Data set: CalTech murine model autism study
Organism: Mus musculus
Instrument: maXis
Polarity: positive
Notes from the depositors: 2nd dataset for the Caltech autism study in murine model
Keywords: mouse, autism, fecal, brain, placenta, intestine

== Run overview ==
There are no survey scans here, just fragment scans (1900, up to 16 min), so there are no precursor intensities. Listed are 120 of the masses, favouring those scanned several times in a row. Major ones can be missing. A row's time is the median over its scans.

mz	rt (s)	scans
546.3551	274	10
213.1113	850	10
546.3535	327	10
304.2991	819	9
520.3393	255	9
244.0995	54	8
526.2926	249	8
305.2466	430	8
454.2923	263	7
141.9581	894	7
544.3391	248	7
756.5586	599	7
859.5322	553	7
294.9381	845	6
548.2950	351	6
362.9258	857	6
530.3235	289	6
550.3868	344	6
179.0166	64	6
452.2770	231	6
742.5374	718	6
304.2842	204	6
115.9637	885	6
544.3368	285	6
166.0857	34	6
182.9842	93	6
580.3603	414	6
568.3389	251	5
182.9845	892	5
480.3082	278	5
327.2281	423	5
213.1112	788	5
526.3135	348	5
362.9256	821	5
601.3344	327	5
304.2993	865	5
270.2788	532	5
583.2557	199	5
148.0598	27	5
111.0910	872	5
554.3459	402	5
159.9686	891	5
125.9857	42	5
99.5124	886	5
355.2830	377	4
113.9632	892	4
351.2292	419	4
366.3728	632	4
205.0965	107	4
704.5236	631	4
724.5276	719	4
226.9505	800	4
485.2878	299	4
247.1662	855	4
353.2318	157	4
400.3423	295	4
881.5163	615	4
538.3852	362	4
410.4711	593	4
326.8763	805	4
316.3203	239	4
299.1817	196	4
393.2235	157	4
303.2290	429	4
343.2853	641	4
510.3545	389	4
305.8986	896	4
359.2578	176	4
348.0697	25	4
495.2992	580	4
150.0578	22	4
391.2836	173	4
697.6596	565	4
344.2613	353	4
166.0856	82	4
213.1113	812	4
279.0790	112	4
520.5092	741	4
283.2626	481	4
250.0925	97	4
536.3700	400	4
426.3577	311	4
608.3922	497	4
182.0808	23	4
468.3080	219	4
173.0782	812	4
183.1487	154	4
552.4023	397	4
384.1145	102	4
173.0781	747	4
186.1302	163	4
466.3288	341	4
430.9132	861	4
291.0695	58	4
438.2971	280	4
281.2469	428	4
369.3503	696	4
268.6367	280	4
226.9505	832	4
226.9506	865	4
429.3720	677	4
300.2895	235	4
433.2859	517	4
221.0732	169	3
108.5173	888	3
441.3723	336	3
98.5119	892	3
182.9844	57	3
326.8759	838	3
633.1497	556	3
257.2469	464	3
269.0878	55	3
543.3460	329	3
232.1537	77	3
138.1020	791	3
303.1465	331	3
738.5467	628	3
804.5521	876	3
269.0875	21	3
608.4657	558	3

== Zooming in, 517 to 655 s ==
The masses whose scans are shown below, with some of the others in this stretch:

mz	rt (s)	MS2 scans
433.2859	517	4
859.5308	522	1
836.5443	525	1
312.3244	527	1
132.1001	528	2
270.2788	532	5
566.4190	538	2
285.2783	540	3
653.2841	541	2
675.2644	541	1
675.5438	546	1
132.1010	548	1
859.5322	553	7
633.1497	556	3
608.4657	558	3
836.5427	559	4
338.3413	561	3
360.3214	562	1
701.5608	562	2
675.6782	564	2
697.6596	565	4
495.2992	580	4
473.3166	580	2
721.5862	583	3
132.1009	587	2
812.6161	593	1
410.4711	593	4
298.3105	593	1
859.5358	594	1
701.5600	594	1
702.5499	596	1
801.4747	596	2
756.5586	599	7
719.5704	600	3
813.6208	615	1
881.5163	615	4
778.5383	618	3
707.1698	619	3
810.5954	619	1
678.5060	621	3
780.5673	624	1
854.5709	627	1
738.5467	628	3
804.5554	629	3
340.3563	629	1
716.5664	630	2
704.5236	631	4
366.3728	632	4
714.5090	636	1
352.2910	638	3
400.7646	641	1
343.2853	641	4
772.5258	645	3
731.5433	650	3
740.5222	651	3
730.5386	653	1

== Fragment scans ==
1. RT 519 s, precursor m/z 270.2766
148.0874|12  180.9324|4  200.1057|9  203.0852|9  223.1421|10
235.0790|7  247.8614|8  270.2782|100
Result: Tentative composition C17H36NO+. This scan alone may not settle the call.

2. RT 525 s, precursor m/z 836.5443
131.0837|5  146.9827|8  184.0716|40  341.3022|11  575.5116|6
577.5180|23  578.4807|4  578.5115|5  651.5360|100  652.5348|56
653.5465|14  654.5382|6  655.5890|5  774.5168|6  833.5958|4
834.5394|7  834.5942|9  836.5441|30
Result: C46H79NO10P+; most likely C46H78NO10P as [M+H]+. No structure assigned.
Peak assignments:
- 146.9827 C4H4O4P+
- 184.0716 C5H15NO4P+
- 341.3022 C21H41O3+
- 577.5180 C37H69O4+
- 578.5115 C36H68NO4+
- 653.5465 C43H73O4+

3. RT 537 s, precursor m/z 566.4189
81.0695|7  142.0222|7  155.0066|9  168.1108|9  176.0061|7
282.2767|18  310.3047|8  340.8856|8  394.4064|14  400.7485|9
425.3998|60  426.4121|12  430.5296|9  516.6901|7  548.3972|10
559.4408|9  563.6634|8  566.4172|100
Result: LPE 24:0, C29H60NO7P, [M+H]+; lysophosphatidylethanolamine by its class-specific fragments.
Peak assignments:
- 81.0695 C6H9+
- 282.2767 C18H36NO+
- 394.4064 C26H52NO+
- 425.3998 C27H53O3+
- 566.4172 C29H61NO7P+ (precursor)

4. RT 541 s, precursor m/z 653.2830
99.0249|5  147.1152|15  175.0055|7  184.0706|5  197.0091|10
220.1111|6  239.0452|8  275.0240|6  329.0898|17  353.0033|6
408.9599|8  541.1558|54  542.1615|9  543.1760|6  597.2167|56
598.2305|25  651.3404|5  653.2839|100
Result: Neutral losses: C4H8 to 597.2167.

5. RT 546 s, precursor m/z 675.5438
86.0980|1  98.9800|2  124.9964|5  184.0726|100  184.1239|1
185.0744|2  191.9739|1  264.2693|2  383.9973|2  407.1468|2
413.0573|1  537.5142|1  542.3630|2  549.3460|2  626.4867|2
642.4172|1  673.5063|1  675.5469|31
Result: Level 3: SM 32:1;O2 | C37H75N2O6P | [M+H]+.
Peak assignments:
- 184.0726 C5H15NO4P+
- 675.5469 C37H76N2O6P+ (precursor)

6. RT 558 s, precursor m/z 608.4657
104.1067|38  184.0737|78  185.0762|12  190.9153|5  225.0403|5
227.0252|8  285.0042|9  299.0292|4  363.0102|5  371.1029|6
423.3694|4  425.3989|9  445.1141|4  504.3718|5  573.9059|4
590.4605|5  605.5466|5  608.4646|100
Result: LPC 24:0, C32H66NO7P, [M+H]+; lysophosphatidylcholine by its class-specific fragments.
Peak assignments:
- 104.1067 C5H14NO+
- 184.0737 C5H15NO4P+
- 425.3989 C27H53O3+
- 608.4646 C32H67NO7P+ (precursor)

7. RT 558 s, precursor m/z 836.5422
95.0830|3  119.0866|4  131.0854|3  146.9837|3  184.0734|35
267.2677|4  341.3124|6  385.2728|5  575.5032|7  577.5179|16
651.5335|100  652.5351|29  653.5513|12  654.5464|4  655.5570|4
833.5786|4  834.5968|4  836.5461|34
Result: C46H79NO10P+; most likely C46H78NO10P as [M+H]+. No structure assigned.
Peak assignments:
- 184.0734 C5H15NO4P+
- 267.2677 C18H35O+
- 575.5032 C37H67O4+
- 577.5179 C37H69O4+
- 653.5513 C43H73O4+

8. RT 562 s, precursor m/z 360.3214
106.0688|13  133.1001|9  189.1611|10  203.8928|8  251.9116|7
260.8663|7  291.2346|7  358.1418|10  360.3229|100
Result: Ion formula C22H43NNaO+; adduct and structure open. This ion alone may not settle the call.

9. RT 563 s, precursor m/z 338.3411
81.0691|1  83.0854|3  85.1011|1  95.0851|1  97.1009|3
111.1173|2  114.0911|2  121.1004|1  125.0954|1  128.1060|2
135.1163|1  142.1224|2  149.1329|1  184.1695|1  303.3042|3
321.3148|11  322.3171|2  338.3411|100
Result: Ion formula C22H44NO+; adduct and structure open. Class: Fatty Acyls.
Peak assignments:
- 81.0691 C6H9+
- 83.0854 C6H11+
- 85.1011 C6H13+
- 95.0851 C7H11+
- 97.1009 C7H13+
- 111.1173 C8H15+
- 114.0911 C6H12NO+
- 121.1004 C9H13+
- 125.0954 C8H13O+
- 128.1060 C7H14NO+
- 135.1163 C10H15+
- 142.1224 C8H16NO+
- 149.1329 C11H17+
- 184.1695 C11H22NO+
- 303.3042 C22H39+ loss of H2O + NH3
- 321.3148 C22H41O+ loss of NH3
- 338.3411 C22H44NO+ (precursor)

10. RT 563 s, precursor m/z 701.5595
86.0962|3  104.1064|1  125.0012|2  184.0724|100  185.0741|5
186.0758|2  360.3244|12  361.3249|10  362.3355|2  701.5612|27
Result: [M+H]+ of SM 34:2;O2, C39H77N2O6P (rule-based lipid annotation).
Peak assignments:
- 184.0724 C5H15NO4P+
- 360.3244 C24H42NO+
- 701.5612 C39H78N2O6P+ (precursor)

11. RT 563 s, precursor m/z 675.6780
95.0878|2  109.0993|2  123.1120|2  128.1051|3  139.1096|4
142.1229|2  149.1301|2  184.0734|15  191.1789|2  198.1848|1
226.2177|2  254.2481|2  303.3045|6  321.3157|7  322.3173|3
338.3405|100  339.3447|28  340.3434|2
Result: Ion formula C44H87N2O2+; adduct and structure open.
Peak assignments:
- 303.3045 C22H39+
- 321.3157 C22H41O+
- 338.3405 C22H44NO+

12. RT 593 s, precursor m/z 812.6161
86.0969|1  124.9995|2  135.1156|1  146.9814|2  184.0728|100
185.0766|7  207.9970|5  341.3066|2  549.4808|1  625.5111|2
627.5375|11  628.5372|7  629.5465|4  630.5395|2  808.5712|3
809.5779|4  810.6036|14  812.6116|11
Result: Level 3: PC 38:3 | C46H86NO8P | [M+H]+. Sum composition; the individual chains are not resolved.
Peak assignments:
- 184.0728 C5H15NO4P+
- 628.5372 C37H75NO4P+
- 812.6116 C46H87NO8P+ (precursor)

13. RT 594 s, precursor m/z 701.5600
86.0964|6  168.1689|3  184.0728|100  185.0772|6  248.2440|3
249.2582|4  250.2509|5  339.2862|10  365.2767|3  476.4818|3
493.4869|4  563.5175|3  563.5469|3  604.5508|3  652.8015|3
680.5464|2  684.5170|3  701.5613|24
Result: sphingomyelin; SM 34:2;O2; C39H77N2O6P; [M+H]+. Sum composition; the individual chains are not resolved.
Peak assignments:
- 86.0964 C5H12N+
- 184.0728 C5H15NO4P+
- 250.2509 C17H32N+
- 339.2862 C21H39O3+
- 701.5613 C39H78N2O6P+ (precursor)

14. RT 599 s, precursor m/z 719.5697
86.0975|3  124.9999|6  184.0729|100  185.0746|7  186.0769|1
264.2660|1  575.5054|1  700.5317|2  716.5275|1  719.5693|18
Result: C39H80N2O7P+; most likely C39H79N2O7P as [M+H]+. No structure assigned.
Peak assignments:
- 124.9999 C2H6O4P+
- 184.0729 C5H15NO4P+
- 719.5693 C39H80N2O7P+ (precursor)

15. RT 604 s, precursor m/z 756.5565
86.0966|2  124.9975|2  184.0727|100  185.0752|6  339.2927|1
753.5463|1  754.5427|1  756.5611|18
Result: phosphatidylcholine; PC 34:3; C42H78NO8P; [M+H]+. Only the total of carbons and double bonds is known.
Peak assignments:
- 184.0727 C5H15NO4P+

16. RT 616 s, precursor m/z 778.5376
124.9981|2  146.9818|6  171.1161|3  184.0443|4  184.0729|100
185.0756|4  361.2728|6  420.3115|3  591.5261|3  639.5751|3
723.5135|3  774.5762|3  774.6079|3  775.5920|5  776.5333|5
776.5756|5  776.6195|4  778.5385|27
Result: C44H77NO8P+; most likely C44H76NO8P as [M+H]+. No structure assigned.
Peak assignments:
- 184.0729 C5H15NO4P+
- 361.2728 C23H37O3+
- 778.5385 C44H77NO8P+ (precursor)

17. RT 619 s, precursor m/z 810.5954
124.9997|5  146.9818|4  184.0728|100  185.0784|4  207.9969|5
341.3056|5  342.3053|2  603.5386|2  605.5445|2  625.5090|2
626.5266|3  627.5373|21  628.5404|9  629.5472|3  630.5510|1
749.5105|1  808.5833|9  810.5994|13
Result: C46H85NO8P+; most likely C46H84NO8P as [M+H]+. No structure assigned. Class: Glycerophospholipids.
Peak assignments:
- 124.9997 C2H6O4P+
- 184.0728 C5H15NO4P+
- 341.3056 C21H41O3+
- 810.5994 C46H85NO8P+ (precursor)

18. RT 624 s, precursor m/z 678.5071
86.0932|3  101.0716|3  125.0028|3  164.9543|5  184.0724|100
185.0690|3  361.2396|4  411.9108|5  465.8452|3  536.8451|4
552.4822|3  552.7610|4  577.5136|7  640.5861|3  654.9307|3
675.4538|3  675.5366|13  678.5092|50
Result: Level 3: PC 28:0 | C36H72NO8P | [M+H]+.
Peak assignments:
- 184.0724 C5H15NO4P+
- 678.5092 C36H73NO8P+ (precursor)

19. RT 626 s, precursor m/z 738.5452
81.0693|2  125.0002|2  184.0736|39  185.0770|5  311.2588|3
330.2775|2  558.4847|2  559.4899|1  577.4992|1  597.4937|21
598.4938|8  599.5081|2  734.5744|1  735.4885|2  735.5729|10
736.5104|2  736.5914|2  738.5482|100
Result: [M+H]+ of PC O-34:5, C42H76NO7P (rule-based lipid annotation).
Peak assignments:
- 81.0693 C6H9+
- 125.0002 C2H6O4P+
- 184.0736 C5H15NO4P+
- 311.2588 C19H35O3+
- 558.4847 C36H64NO3+
- 598.4938 C35H69NO4P+
- 738.5482 C42H77NO7P+ (precursor)

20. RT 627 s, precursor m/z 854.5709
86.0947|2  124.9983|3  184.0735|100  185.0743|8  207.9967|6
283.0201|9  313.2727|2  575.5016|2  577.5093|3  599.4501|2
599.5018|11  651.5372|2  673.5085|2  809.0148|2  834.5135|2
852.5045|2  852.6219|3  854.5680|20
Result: PC 42:10, C50H80NO8P, [M+H]+; phosphatidylcholine by its class-specific fragments.
Peak assignments:
- 184.0735 C5H15NO4P+
- 599.5018 C39H67O4+
- 854.5680 C50H81NO8P+ (precursor)

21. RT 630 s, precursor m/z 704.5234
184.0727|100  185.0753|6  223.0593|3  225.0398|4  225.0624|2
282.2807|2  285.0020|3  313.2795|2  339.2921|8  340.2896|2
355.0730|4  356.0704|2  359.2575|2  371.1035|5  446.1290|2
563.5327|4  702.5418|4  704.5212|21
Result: Lipid: PC 30:1 (C38H74NO8P, [M+H]+).
Peak assignments:
- 184.0727 C5H15NO4P+
- 704.5212 C38H75NO8P+ (precursor)

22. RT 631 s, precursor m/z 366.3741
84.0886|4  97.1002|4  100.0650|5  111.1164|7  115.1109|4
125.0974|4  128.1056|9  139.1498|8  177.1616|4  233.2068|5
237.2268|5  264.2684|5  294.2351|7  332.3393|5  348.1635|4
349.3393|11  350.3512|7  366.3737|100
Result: Tentative composition C24H48NO+. This scan alone may not settle the call.

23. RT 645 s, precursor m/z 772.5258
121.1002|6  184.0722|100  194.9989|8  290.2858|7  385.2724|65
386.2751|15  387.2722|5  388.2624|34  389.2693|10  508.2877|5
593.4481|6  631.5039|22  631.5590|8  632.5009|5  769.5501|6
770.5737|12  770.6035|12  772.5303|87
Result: Ion formula C45H75NO7P+; adduct and structure open.
Peak assignments:
- 121.1002 C9H13+
- 184.0722 C5H15NO4P+
- 389.2693 C24H37O4+
- 772.5303 C45H75NO7P+ (precursor)

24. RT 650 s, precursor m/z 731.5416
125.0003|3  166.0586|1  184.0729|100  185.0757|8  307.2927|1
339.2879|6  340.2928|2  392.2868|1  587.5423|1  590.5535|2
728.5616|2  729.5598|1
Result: A weak lead: PC 32:2, C40H76NO8P, [M+H]+. What was isolated is the M+1 isotope of that ion.

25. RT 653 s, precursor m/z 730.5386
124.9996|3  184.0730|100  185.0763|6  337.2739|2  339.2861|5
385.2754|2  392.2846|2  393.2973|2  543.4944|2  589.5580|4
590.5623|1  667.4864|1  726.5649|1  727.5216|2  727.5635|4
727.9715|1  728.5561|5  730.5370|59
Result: [M+H]+ of PC 32:2, C40H76NO8P (rule-based lipid annotation).
Peak assignments:
- 184.0730 C5H15NO4P+
- 339.2861 C21H39O3+
- 730.5370 C40H77NO8P+ (precursor)

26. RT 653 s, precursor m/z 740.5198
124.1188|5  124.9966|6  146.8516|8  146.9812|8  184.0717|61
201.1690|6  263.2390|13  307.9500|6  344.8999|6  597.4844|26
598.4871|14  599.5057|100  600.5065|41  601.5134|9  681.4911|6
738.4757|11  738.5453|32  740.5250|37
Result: Ion formula C41H75NO8P+; adduct and structure open.
Peak assignments:
- 184.0717 C5H15NO4P+
- 599.5057 C39H67O4+
- 740.5250 C41H75NO8P+ (precursor)

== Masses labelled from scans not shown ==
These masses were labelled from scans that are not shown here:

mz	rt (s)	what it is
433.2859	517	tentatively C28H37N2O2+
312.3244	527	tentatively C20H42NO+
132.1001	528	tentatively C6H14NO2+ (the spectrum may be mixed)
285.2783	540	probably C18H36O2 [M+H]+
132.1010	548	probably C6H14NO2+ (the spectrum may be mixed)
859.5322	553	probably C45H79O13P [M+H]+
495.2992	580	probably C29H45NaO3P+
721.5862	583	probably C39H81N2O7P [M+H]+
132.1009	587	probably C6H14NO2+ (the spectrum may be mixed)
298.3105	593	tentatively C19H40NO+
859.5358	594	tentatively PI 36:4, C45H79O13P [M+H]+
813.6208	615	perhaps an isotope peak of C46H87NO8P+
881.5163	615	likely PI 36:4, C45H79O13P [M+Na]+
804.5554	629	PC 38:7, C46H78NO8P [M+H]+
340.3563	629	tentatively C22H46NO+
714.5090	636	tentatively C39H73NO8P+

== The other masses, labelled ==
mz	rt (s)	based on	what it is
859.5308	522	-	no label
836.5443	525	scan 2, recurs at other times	probably C46H78NO10P [M+H]+ (perhaps background, or a peak's tail)
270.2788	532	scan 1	tentatively C17H36NO+
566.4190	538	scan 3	LPE 24:0, C29H60NO7P [M+H]+
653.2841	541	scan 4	no label
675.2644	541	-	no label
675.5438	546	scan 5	SM 32:1;O2, C37H75N2O6P [M+H]+
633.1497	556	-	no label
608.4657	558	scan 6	LPC 24:0, C32H66NO7P [M+H]+
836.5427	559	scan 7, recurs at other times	probably C46H78NO10P [M+H]+ (perhaps background, or a peak's tail)
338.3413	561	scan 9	C22H44NO+
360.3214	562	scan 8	probably C22H43NNaO+
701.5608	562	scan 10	SM 34:2;O2, C39H77N2O6P [M+H]+
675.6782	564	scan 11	C44H87N2O2+
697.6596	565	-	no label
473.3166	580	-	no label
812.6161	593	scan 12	PC 38:3, C46H86NO8P [M+H]+
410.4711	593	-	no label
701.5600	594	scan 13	SM 34:2;O2, C39H77N2O6P [M+H]+
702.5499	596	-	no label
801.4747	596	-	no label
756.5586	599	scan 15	PC 34:3, C42H78NO8P [M+H]+
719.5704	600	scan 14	probably C39H79N2O7P [M+H]+
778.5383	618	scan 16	probably C44H76NO8P [M+H]+
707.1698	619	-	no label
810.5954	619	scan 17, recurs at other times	probably C46H84NO8P [M+H]+ (perhaps background, or a peak's tail)
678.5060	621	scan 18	PC 28:0, C36H72NO8P [M+H]+
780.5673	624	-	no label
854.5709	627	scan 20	PC 42:10, C50H80NO8P [M+H]+
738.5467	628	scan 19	PC O-34:5, C42H76NO7P [M+H]+
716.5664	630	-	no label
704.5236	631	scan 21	PC 30:1, C38H74NO8P [M+H]+
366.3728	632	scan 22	tentatively C24H48NO+
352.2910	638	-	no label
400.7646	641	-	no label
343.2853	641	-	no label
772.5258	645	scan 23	C45H75NO7P+
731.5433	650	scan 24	perhaps an isotope peak of C40H77NO8P+
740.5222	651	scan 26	C41H75NO8P+
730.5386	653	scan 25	PC 32:2, C40H76NO8P [M+H]+